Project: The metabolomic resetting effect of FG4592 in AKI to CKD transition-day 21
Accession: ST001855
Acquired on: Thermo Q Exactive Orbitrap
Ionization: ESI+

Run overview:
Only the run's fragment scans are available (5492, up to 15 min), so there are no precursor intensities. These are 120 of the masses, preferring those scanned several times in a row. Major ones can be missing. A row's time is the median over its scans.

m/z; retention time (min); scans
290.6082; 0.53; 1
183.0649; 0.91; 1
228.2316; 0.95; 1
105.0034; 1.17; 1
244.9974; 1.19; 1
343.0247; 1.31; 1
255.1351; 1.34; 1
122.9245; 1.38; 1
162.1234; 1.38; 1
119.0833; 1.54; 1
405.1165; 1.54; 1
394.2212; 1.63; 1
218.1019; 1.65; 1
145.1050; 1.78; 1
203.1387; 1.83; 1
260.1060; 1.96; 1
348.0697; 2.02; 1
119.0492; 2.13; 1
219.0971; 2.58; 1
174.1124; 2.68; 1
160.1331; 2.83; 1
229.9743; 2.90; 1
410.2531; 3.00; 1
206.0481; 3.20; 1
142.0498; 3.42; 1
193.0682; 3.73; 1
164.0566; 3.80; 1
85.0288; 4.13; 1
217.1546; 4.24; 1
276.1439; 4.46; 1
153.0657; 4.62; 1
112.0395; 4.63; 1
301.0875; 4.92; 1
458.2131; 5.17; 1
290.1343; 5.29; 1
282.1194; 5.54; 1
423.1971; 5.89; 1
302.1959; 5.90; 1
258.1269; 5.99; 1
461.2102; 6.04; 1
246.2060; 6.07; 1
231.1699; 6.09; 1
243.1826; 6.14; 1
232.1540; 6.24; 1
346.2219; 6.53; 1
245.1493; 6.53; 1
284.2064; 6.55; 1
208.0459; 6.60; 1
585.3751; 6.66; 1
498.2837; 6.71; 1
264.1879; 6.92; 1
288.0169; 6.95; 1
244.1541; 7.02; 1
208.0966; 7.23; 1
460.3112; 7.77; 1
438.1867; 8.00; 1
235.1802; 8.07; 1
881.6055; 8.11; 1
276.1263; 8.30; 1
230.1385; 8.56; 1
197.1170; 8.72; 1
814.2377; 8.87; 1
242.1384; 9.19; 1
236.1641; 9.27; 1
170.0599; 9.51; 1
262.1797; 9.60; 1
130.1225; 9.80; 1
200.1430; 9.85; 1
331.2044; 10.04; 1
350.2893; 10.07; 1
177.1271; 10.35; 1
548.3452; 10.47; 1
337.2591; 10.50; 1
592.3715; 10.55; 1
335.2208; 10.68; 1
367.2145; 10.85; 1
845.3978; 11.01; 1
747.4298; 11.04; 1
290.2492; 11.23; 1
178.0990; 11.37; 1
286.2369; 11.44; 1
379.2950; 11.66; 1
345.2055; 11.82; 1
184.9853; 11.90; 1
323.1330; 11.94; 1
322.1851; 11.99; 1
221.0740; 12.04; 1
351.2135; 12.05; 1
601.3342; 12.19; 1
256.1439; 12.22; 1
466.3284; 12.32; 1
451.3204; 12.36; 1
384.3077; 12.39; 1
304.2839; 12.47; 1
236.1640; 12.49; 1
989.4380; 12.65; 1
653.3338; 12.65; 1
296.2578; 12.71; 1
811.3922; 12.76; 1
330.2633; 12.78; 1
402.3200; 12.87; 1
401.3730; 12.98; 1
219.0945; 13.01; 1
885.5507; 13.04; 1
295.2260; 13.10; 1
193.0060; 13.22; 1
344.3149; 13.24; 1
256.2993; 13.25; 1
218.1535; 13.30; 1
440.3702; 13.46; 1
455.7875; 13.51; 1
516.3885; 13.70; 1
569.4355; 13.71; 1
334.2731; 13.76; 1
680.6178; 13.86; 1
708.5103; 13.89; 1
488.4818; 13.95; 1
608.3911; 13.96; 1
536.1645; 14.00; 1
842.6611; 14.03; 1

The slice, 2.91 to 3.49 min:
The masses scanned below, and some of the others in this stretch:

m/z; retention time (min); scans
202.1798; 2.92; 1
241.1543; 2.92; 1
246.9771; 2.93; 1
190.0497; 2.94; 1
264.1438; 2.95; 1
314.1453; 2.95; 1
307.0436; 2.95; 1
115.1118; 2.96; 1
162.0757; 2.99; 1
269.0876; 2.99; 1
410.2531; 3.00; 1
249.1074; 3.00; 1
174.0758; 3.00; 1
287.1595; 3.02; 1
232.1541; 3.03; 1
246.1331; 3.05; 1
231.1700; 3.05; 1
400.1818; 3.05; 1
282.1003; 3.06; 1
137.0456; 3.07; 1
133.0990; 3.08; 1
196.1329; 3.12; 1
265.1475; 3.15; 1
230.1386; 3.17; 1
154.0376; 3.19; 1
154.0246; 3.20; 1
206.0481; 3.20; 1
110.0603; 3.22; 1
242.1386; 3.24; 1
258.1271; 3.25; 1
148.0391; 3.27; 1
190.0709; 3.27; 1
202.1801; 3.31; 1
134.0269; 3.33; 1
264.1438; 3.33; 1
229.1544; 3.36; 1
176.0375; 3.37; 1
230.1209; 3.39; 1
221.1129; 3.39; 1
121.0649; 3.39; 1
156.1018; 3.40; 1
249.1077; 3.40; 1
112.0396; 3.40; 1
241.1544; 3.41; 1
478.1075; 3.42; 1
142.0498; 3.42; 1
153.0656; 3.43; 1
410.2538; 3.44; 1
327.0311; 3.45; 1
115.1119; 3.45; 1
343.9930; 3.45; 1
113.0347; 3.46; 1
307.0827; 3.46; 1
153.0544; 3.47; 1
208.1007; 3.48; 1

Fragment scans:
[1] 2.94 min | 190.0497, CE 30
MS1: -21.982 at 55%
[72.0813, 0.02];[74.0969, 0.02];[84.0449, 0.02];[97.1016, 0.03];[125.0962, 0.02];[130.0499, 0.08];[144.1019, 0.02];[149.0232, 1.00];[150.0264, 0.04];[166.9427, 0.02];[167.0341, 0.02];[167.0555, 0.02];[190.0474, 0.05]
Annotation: The ion is C10H8NO3+. This ion alone may not settle the call.
Annotated peaks: 149.0232 = C8H5O3+

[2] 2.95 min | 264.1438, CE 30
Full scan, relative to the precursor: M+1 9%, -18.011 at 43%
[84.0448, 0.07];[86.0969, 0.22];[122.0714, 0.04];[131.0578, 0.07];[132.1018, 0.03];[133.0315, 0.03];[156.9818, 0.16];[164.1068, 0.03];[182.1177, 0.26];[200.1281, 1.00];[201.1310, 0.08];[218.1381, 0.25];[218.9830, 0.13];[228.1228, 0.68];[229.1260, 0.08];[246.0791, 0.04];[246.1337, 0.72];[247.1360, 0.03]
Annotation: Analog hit: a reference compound | CC(C)CC(NC(C=O)C(O)C(O)C(O)CO)C(=O)O | [M+H]+ | delta -30.0106 | -CH2O. That gives C11H21NO6 ([M+H]+). The scaffold is a hypothesis.
Annotated peaks: 84.0448 = C4H6NO+; 86.0969 = C5H12N+; 132.1018 = C6H14NO2+; 164.1068 = C10H14NO+; 182.1177 = C10H16NO2+; 200.1281 = C10H18NO3+; 228.1228 = C11H18NO4+; 246.1337 = C11H20NO5+

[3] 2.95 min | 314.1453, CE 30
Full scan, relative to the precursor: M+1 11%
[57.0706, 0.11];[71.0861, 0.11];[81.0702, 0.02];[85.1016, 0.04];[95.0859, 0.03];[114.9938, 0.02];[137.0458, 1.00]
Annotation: Tentative formulas, best first: C12H20N5O5+, score 0.89. Top candidate: [M+H]+ of C12H19N5O5. Assuming C12H20N5O5+: assigned product ions: 137.0458 C5H5N4O+, 71.0861 C5H11+, 57.0706 C4H9+.

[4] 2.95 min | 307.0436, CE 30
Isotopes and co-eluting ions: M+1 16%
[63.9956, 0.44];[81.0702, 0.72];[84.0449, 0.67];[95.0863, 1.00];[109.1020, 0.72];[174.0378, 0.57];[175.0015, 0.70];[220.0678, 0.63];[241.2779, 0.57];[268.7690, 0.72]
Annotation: [M+K]+ of C10H12N4O5, probably Inosine, O=c1nc[nH]c2c1ncn2C1OC(CO)C(O)C1O. Likely class: Purine nucleosides. This ion alone may not settle the call.
Annotated peaks: 81.0702 = C6H9+; 84.0449 = C4H6NO+; 95.0863 = C7H11+; 174.0378 = C4H6N4O4+•; 175.0015 = C5H4KN4O+

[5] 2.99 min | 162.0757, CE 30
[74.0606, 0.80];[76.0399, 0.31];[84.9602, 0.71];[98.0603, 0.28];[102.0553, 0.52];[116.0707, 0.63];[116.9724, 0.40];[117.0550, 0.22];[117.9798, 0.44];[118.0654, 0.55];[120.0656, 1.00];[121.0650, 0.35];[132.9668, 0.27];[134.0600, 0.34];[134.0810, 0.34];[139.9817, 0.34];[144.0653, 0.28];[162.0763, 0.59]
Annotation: Ion C6H12NO4+, likely [M+H]+ of C6H11NO4; structure open. Likely class: Carboxylic acids and derivatives.
Annotated peaks: 74.0606 = C3H8NO+; 76.0399 = C2H6NO2+; 98.0603 = C5H8NO+; 102.0553 = C4H8NO2+; 116.0707 = C5H10NO2+; 117.0550 = C5H9O3+; 120.0656 = C4H10NO3+; 134.0810 = C5H12NO3+; 144.0653 = C6H10NO3+; 162.0763 = precursor

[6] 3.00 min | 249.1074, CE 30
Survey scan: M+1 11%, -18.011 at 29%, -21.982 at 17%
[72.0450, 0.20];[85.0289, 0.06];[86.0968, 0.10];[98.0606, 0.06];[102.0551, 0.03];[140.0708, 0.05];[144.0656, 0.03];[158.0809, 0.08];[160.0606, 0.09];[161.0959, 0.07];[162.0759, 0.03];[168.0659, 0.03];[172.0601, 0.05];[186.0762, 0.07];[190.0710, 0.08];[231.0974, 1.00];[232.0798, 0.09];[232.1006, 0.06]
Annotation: Ion C9H17N2O6+, likely [M+H]+ of C9H16N2O6; structure open.
Annotated peaks: 72.0450 = C3H6NO+; 85.0289 = C4H5O2+; 86.0968 = C5H12N+; 98.0606 = C5H8NO+; 140.0708 = C7H10NO2+; 158.0809 = C7H12NO3+; 160.0606 = C6H10NO4+; 172.0601 = C7H10NO4+; 186.0762 = C8H12NO4+; 190.0710 = C7H12NO5+; 231.0974 = C9H15N2O5+

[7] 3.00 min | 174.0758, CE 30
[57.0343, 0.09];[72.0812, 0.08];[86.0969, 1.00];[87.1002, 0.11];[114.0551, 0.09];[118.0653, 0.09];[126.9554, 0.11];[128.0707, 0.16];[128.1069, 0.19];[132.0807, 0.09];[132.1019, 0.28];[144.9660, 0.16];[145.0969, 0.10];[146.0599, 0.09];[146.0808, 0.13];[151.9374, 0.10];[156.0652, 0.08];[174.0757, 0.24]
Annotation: The ion is C7H12NO4+.
Annotated peaks: 57.0343 = C3H5O+; 72.0812 = C4H10N+; 86.0969 = C5H12N+; 114.0551 = C5H8NO2+; 128.0707 = C6H10NO2+; 146.0808 = C6H12NO3+; 156.0652 = C7H10NO3+; 174.0757 = precursor

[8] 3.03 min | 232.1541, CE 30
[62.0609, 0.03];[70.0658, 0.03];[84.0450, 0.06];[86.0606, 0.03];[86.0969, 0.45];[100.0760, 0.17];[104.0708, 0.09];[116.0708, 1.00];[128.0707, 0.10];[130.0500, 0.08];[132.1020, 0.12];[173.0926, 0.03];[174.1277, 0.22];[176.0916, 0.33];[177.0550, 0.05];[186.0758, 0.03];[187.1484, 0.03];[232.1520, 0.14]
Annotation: The ion is C11H22NO4+. Likely class: Carboxylic acids and derivatives.
Annotated peaks: 84.0450 = C4H6NO+; 86.0969 = C5H12N+; 100.0760 = C5H10NO+; 104.0708 = C4H10NO2+; 116.0708 = C5H10NO2+; 128.0707 = C6H10NO2+; 130.0500 = C5H8NO3+; 132.1020 = C6H14NO2+; 176.0916 = C7H14NO4+

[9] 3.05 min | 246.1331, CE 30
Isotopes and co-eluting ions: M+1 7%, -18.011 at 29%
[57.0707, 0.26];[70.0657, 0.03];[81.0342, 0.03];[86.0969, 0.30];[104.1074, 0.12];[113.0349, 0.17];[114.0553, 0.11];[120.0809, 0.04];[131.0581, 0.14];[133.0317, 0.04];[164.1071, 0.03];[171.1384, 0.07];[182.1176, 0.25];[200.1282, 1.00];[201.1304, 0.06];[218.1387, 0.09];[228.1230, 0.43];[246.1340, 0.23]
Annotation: Ion C11H20NO5+, likely [M+H]+ of C11H19NO5; structure open. Likely class: Carboxylic acids and derivatives.
Ranked candidates for C11H19NO5 [M+H]+: CC(C)CC(C(=O)O)N1CC(O)CC1C(=O)O, p=0.24; CCC(C)C(C(=O)O)N1CC(O)CC1C(=O)O (in silico), p=0.05; other, p=0.71
Annotated peaks: 57.0707 = C4H9+; 86.0969 = C5H12N+; 104.1074 = C5H14NO+; 114.0553 = C5H8NO2+; 171.1384 = C10H19O2+; 182.1176 = C10H16NO2+; 200.1282 = C10H18NO3+; 218.1387 = C10H20NO4+; 228.1230 = C11H18NO4+; 246.1340 = precursor

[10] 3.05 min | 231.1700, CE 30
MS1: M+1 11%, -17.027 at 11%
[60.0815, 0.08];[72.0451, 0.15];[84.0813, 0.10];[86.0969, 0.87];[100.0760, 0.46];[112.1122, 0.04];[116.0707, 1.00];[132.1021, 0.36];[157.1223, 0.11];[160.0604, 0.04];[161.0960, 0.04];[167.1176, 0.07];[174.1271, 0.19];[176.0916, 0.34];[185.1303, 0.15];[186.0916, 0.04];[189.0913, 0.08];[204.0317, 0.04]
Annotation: The ion is C11H23N2O3+.
Annotated peaks: 60.0815 = C3H10N+; 72.0451 = C3H6NO+; 84.0813 = C5H10N+; 86.0969 = C5H12N+; 100.0760 = C5H10NO+; 116.0707 = C5H10NO2+; 132.1021 = C6H14NO2+; 157.1223 = C9H17O2+; 167.1176 = C9H15N2O+

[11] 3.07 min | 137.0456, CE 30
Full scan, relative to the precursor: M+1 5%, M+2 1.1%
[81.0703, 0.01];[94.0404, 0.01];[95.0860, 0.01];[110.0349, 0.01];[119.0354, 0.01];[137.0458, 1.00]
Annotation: Ion C5H5N4O+, likely [M+H]+ of C5H4N4O; structure open. Likely class: Imidazopyrimidines.
Ranked candidates for C5H4N4O [M+H]+: Hypoxanthine, Oc1ncnc2nc[nH]c12, p=0.44; Allopurinol, Oc1ncnc2n[nH]cc12, p=0.07; other, p=0.49
Annotated peaks: 94.0404 = C4H4N3+; 110.0349 = C4H4N3O+; 119.0354 = C5H3N4+; 137.0458 = precursor

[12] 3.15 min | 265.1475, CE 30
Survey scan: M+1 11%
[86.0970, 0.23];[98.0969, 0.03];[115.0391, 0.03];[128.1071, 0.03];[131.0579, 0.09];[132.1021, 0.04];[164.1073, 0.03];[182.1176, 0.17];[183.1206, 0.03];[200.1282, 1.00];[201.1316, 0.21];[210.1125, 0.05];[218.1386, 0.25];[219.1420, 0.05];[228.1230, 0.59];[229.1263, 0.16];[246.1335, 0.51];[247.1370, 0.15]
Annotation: Ion C11H22NO6+, likely [M+H]+ of C11H21NO6; structure open. Likely class: Carboxylic acids and derivatives. What was isolated is the M+1 isotope of that ion.

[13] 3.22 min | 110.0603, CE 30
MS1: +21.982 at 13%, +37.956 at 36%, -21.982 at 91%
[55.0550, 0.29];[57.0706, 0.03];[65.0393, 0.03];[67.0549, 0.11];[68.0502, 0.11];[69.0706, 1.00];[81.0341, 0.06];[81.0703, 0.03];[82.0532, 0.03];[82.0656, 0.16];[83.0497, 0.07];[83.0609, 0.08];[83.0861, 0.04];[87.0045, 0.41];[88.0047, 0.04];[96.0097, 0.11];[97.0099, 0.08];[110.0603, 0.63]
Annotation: The ion is C6H8NO+. May be an in-source fragment.

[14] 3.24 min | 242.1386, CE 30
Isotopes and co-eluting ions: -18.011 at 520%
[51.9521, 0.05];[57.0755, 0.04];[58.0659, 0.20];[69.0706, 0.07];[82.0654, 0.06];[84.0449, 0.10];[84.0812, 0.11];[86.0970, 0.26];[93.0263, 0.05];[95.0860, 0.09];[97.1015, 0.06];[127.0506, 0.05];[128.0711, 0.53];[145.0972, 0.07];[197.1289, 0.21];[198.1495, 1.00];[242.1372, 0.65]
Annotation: The ion is C12H20NO4+.
Annotated peaks: 58.0659 = C3H8N+; 69.0706 = C5H9+; 82.0654 = C5H8N+; 84.0449 = C4H6NO+; 84.0812 = C5H10N+; 86.0970 = C5H12N+; 95.0860 = C7H11+; 97.1015 = C7H13+; 128.0711 = C6H10NO2+; 198.1495 = C11H20NO2+; 242.1372 = precursor

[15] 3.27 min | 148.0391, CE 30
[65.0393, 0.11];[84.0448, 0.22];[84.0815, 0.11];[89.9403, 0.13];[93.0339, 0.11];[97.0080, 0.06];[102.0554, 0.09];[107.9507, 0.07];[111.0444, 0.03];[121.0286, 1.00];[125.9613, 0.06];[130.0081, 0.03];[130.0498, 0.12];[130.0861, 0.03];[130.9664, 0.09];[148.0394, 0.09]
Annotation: The ion is C8H6NO2+.
Annotated peaks: 65.0393 = C5H5+; 93.0339 = C6H5O+; 121.0286 = C7H5O2+; 148.0394 = precursor

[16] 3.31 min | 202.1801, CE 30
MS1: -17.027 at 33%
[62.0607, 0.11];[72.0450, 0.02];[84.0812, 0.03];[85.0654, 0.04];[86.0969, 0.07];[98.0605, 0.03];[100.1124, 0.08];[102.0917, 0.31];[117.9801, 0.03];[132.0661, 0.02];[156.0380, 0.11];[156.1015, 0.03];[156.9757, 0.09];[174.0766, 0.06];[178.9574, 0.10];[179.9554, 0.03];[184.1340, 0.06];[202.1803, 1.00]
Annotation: The ion is C11H24NO2+.
Ranked candidates for C11H23NO2 [M+H]+: 4-Hydroxy-1-(2-hydroxyethyl)-2,2,6,6-tetramethylpiperidine, CC1(C)CC(O)CC(C)(C)N1CCO, p=0.15; other, p=0.85
Annotated peaks: 62.0607 = C2H8NO+; 72.0450 = C3H6NO+; 84.0812 = C5H10N+; 85.0654 = C5H9O+; 86.0969 = C5H12N+; 98.0605 = C5H8NO+; 100.1124 = C6H14N+; 102.0917 = C5H12NO+; 202.1803 = precursor

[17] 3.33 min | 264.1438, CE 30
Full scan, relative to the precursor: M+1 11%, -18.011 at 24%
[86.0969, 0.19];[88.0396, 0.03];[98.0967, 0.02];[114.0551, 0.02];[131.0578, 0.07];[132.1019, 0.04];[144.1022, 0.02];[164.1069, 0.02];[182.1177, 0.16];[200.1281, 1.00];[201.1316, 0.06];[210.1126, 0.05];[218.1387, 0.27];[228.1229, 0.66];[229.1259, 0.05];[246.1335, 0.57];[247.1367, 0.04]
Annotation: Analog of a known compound (CC(C)CC(NC(C=O)C(O)C(O)C(O)CO)C(=O)O); mass difference -30.0106, -CH2O. Formula C11H21NO6, [M+H]+. The formula is firmer than the structure.
Annotated peaks: 86.0969 = C5H12N+; 88.0396 = C3H6NO2+; 98.0967 = C6H12N+; 114.0551 = C5H8NO2+; 132.1019 = C6H14NO2+; 144.1022 = C7H14NO2+; 164.1069 = C10H14NO+; 182.1177 = C10H16NO2+; 200.1281 = C10H18NO3+; 210.1126 = C11H16NO3+; 218.1387 = C10H20NO4+; 228.1229 = C11H18NO4+; 246.1335 = C11H20NO5+

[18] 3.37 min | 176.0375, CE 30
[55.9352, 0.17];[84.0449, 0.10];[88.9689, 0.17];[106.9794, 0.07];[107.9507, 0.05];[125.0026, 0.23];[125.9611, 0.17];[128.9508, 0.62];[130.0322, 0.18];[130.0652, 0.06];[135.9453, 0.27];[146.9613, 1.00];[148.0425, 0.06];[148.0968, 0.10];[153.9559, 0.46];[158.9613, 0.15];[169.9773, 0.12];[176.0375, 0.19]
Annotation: Best ion formula, uncertain: C6H10NO3S+. The call may need more than this one scan. Some main peaks are unassigned, so the spectrum may be mixed. The spectrum may be mixed.

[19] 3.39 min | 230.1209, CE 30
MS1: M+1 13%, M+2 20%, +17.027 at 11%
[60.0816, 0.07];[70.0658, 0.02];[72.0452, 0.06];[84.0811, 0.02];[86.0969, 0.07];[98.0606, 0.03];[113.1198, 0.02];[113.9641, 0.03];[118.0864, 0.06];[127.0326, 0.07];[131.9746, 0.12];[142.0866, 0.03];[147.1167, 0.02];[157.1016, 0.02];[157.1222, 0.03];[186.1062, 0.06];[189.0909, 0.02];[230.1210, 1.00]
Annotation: Low-mass fragments fit 157.1222 C9H17O2+, 142.0866 C7H12NO2+, 118.0864 C5H12NO2+, 98.0606 C5H8NO+, 86.0969 C5H12N+, 84.0811 C5H10N+, 70.0658 C4H8N+.

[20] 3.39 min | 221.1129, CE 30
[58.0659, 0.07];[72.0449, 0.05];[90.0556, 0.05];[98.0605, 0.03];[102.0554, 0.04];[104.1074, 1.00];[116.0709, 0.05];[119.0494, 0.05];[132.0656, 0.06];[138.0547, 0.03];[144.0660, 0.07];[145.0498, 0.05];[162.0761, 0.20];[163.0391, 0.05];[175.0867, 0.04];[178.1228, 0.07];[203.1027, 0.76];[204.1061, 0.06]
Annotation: Ion C8H17N2O5+, likely [M+H]+ of C8H16N2O5; structure open. The spectrum may be mixed.
Ranked candidates for C8H16N2O5 [M+H]+: 5-amino-2-(2,3-dihydroxypropylamino)-5-oxopentanoic acid, NC(=O)CCC(NCC(O)CO)C(=O)O, p=0.08; CC(NC(CCC(N)=O)C(=O)O)C(O)O, p=0.06; other, p=0.86
Annotated peaks: 58.0659 = C3H8N+; 72.0449 = C3H6NO+; 90.0556 = C3H8NO2+; 102.0554 = C4H8NO2+; 104.1074 = C5H14NO+; 116.0709 = C5H10NO2+; 132.0656 = C5H10NO3+; 144.0660 = C6H10NO3+; 145.0498 = C6H9O4+; 162.0761 = C6H12NO4+; 203.1027 = C8H15N2O4+

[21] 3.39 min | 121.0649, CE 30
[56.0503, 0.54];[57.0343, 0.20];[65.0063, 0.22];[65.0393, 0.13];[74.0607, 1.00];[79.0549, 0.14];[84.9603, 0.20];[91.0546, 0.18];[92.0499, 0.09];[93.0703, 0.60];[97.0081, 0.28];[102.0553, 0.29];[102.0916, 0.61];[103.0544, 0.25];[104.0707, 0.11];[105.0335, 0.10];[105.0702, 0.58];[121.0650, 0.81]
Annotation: Best ion formula, uncertain: C8H9O+. The call may need more than this one scan. The spectrum may be mixed.

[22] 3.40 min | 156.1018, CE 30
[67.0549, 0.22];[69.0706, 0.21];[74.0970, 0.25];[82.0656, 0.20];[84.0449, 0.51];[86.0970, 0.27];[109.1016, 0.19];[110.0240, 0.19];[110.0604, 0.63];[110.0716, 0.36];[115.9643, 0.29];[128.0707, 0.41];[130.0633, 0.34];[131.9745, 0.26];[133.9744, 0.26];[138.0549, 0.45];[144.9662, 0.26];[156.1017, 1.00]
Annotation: The ion is C8H14NO2+.
Annotated peaks: 67.0549 = C5H7+; 69.0706 = C5H9+; 74.0970 = C4H12N+; 82.0656 = C5H8N+; 84.0449 = C4H6NO+; 86.0970 = C5H12N+; 110.0604 = C6H8NO+; 128.0707 = C6H10NO2+; 156.1017 = precursor

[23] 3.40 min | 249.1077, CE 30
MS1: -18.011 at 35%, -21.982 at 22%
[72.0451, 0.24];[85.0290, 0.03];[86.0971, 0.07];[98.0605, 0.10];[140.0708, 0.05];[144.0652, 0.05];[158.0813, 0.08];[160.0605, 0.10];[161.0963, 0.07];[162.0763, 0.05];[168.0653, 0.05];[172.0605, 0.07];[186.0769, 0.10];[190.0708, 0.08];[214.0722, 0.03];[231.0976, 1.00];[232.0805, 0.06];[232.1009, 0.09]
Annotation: Ion C9H17N2O6+, likely [M+H]+ of C9H16N2O6; structure open.
Annotated peaks: 72.0451 = C3H6NO+; 86.0971 = C5H12N+; 98.0605 = C5H8NO+; 140.0708 = C7H10NO2+; 144.0652 = C6H10NO3+; 158.0813 = C7H12NO3+; 160.0605 = C6H10NO4+; 162.0763 = C6H12NO4+; 168.0653 = C8H10NO3+; 172.0605 = C7H10NO4+; 186.0769 = C8H12NO4+; 190.0708 = C7H12NO5+; 231.0976 = C9H15N2O5+

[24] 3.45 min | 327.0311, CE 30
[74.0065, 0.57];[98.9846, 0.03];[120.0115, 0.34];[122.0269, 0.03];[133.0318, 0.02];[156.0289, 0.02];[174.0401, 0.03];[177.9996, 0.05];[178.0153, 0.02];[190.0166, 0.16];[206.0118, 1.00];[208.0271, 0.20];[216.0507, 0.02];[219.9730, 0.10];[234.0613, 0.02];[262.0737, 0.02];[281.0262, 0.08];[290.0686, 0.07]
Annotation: Ion C9H15N2O7S2+, likely [M+H]+ of C9H14N2O7S2; structure open. Likely class: Carboxylic acids and derivatives.
Ranked candidates for C9H14N2O7S2 [M+H]+: NC(CSSCC(NC(=O)CC(=O)O)C(=O)O)C(=O)O (in silico), p=0.08; NC(CSSCC(N)C(=O)OCC(=O)C(=O)O)C(=O)O (in silico), p=0.07; other, p=0.85
Annotated peaks: 74.0065 = C2H4NS+; 120.0115 = C3H6NO2S+; 190.0166 = C6H8NO4S+; 206.0118 = C6H8NO5S+; 208.0271 = C6H10NO5S+; 219.9730 = C6H6NO4S2+; 281.0262 = C8H13N2O5S2+

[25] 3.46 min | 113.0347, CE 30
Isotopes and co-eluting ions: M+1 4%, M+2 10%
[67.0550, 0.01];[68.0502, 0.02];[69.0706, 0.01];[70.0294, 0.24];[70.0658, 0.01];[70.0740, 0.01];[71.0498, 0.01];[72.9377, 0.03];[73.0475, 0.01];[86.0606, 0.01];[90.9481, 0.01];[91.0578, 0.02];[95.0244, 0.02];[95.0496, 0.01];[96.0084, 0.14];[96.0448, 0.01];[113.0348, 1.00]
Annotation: The ion is C4H5N2O2+.
Annotated peaks: 70.0294 = C3H4NO+; 95.0244 = C4H3N2O+; 96.0084 = C4H2NO2+; 113.0348 = precursor

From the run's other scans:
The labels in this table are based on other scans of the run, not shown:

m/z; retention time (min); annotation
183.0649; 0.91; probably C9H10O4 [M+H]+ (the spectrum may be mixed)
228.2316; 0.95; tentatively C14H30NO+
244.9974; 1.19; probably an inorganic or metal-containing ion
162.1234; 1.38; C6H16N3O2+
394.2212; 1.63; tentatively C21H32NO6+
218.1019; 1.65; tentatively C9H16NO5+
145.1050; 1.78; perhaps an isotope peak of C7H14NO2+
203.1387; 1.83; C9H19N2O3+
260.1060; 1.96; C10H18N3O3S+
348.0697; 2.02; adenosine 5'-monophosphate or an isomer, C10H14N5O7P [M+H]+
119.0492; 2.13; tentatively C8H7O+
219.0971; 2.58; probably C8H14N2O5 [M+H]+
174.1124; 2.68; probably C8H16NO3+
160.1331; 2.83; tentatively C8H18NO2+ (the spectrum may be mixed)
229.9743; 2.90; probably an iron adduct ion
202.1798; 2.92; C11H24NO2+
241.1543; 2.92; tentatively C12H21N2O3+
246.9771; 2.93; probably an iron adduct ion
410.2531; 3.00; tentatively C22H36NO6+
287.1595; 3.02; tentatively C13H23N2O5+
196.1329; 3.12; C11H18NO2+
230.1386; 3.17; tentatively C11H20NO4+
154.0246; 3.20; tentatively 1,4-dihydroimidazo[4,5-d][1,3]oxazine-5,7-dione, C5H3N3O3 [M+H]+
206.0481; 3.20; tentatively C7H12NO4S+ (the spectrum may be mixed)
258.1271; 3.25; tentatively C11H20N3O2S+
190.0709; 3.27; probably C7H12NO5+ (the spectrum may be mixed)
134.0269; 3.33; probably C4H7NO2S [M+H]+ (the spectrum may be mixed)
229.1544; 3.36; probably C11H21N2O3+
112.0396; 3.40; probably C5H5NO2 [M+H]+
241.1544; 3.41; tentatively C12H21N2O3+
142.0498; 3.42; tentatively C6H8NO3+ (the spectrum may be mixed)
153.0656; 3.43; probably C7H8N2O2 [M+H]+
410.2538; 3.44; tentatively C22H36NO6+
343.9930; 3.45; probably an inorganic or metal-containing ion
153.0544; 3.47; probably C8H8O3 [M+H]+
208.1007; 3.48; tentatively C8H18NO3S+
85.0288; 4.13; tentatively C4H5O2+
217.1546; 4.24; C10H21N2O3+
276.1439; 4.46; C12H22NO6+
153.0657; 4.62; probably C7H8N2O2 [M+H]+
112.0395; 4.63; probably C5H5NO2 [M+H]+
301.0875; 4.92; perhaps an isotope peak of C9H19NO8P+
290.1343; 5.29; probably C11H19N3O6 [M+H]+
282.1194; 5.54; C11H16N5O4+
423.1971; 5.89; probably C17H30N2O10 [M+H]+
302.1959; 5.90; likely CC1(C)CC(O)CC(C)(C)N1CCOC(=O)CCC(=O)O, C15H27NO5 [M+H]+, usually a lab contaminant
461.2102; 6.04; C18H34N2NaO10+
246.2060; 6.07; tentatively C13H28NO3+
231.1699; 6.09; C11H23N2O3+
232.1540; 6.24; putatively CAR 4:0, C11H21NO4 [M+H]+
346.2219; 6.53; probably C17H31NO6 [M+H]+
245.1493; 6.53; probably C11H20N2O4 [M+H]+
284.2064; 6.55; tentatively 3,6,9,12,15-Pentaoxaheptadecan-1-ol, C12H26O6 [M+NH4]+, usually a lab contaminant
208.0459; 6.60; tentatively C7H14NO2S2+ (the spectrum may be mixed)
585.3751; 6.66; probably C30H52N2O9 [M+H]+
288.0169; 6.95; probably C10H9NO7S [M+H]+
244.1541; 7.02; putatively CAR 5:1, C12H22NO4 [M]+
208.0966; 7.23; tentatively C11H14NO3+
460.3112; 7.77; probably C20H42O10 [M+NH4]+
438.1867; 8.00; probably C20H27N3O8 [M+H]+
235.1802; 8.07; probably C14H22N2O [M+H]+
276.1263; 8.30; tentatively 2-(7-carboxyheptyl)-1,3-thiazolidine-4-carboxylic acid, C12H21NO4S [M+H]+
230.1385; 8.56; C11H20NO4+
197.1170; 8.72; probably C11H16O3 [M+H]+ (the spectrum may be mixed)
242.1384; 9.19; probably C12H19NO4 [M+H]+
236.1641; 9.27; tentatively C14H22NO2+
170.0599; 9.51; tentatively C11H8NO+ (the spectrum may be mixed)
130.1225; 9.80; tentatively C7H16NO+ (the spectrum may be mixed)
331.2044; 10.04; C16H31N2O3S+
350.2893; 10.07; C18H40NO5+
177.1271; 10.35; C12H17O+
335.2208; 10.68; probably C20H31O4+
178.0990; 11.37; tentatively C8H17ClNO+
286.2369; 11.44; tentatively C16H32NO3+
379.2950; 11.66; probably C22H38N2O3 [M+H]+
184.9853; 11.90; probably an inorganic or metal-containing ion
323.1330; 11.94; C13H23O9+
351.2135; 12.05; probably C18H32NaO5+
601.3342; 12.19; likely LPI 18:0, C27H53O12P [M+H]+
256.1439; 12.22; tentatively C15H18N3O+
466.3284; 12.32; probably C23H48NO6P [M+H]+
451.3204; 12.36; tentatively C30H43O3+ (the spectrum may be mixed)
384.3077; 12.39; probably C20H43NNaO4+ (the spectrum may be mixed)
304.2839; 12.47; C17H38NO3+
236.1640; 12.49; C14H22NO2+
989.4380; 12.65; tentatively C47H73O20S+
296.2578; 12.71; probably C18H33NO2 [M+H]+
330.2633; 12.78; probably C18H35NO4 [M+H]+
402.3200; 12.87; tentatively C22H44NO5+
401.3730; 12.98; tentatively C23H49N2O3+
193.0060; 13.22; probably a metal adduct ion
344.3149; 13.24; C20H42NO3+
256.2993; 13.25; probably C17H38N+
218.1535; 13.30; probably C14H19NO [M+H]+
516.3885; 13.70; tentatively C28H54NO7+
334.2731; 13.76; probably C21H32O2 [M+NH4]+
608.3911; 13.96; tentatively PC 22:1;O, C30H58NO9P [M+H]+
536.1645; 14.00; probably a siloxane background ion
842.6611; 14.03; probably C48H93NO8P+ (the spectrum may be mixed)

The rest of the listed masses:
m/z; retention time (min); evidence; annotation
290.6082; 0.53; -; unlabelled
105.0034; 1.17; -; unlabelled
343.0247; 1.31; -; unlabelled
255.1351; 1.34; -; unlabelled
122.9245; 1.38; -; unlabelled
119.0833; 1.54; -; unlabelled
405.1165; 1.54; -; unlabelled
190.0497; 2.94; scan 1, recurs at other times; probably C10H8NO3+ (perhaps background, or a peak's tail)
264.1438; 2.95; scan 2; probably C11H21NO6 [M+H]+
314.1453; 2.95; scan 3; unlabelled
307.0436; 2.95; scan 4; likely Inosine, C10H12N4O5 [M+K]+
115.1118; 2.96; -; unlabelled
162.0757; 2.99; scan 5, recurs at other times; probably C6H11NO4 [M+H]+ (perhaps background, or a peak's tail)
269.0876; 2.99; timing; probably [M+H]+ of the molecule that gives 307.0436 (likely Inosine)
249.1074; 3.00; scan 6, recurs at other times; probably C9H16N2O6 [M+H]+ (perhaps background, or a peak's tail)
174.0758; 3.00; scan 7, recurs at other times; C7H12NO4+ (perhaps background, or a peak's tail)
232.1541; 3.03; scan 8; C11H22NO4+
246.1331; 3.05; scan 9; probably C11H19NO5 [M+H]+
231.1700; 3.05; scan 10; C11H23N2O3+
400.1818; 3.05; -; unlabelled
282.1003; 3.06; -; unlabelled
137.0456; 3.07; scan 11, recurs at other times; probably C5H4N4O [M+H]+ (perhaps background, or a peak's tail)
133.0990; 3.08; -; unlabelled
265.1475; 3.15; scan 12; perhaps an isotope peak of C11H22NO6+
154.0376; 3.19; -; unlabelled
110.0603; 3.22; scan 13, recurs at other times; probably C6H8NO+ (perhaps background, or a peak's tail)
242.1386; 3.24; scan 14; C12H20NO4+
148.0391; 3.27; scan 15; C8H6NO2+
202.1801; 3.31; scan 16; C11H24NO2+
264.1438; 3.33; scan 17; probably C11H21NO6 [M+H]+
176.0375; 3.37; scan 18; tentatively C6H10NO3S+ (the spectrum may be mixed)
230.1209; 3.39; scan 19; unlabelled
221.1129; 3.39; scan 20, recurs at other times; probably C8H16N2O5 [M+H]+ (the spectrum may be mixed) (perhaps background, or a peak's tail)
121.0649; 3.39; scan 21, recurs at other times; tentatively C8H9O+ (the spectrum may be mixed) (perhaps background, or a peak's tail)
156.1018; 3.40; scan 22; C8H14NO2+
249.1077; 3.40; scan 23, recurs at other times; probably C9H16N2O6 [M+H]+ (perhaps background, or a peak's tail)
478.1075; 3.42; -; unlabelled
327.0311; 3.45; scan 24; probably C9H14N2O7S2 [M+H]+
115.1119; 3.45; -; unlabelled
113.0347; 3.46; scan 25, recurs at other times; C4H5N2O2+ (perhaps background, or a peak's tail)
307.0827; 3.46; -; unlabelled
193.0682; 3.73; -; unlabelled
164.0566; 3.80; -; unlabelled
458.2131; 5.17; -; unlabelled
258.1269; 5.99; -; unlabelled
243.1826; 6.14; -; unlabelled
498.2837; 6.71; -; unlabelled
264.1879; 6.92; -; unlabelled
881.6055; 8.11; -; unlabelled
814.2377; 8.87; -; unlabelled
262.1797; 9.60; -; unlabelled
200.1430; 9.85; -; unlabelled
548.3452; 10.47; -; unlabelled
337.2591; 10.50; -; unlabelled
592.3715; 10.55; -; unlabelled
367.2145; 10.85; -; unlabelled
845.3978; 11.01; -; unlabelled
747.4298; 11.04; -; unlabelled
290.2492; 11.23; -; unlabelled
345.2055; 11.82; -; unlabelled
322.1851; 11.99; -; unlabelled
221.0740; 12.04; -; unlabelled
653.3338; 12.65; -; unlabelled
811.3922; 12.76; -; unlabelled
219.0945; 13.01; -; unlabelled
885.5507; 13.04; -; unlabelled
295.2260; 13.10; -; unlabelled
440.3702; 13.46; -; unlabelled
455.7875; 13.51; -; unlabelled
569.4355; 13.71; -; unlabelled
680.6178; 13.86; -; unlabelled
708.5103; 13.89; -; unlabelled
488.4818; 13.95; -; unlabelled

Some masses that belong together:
- At 2.95 min, 2 masses probably come from one molecule, likely Inosine (C10H12N4O5): 307.0436 [M+K]+ and 269.0876 [M+H]+.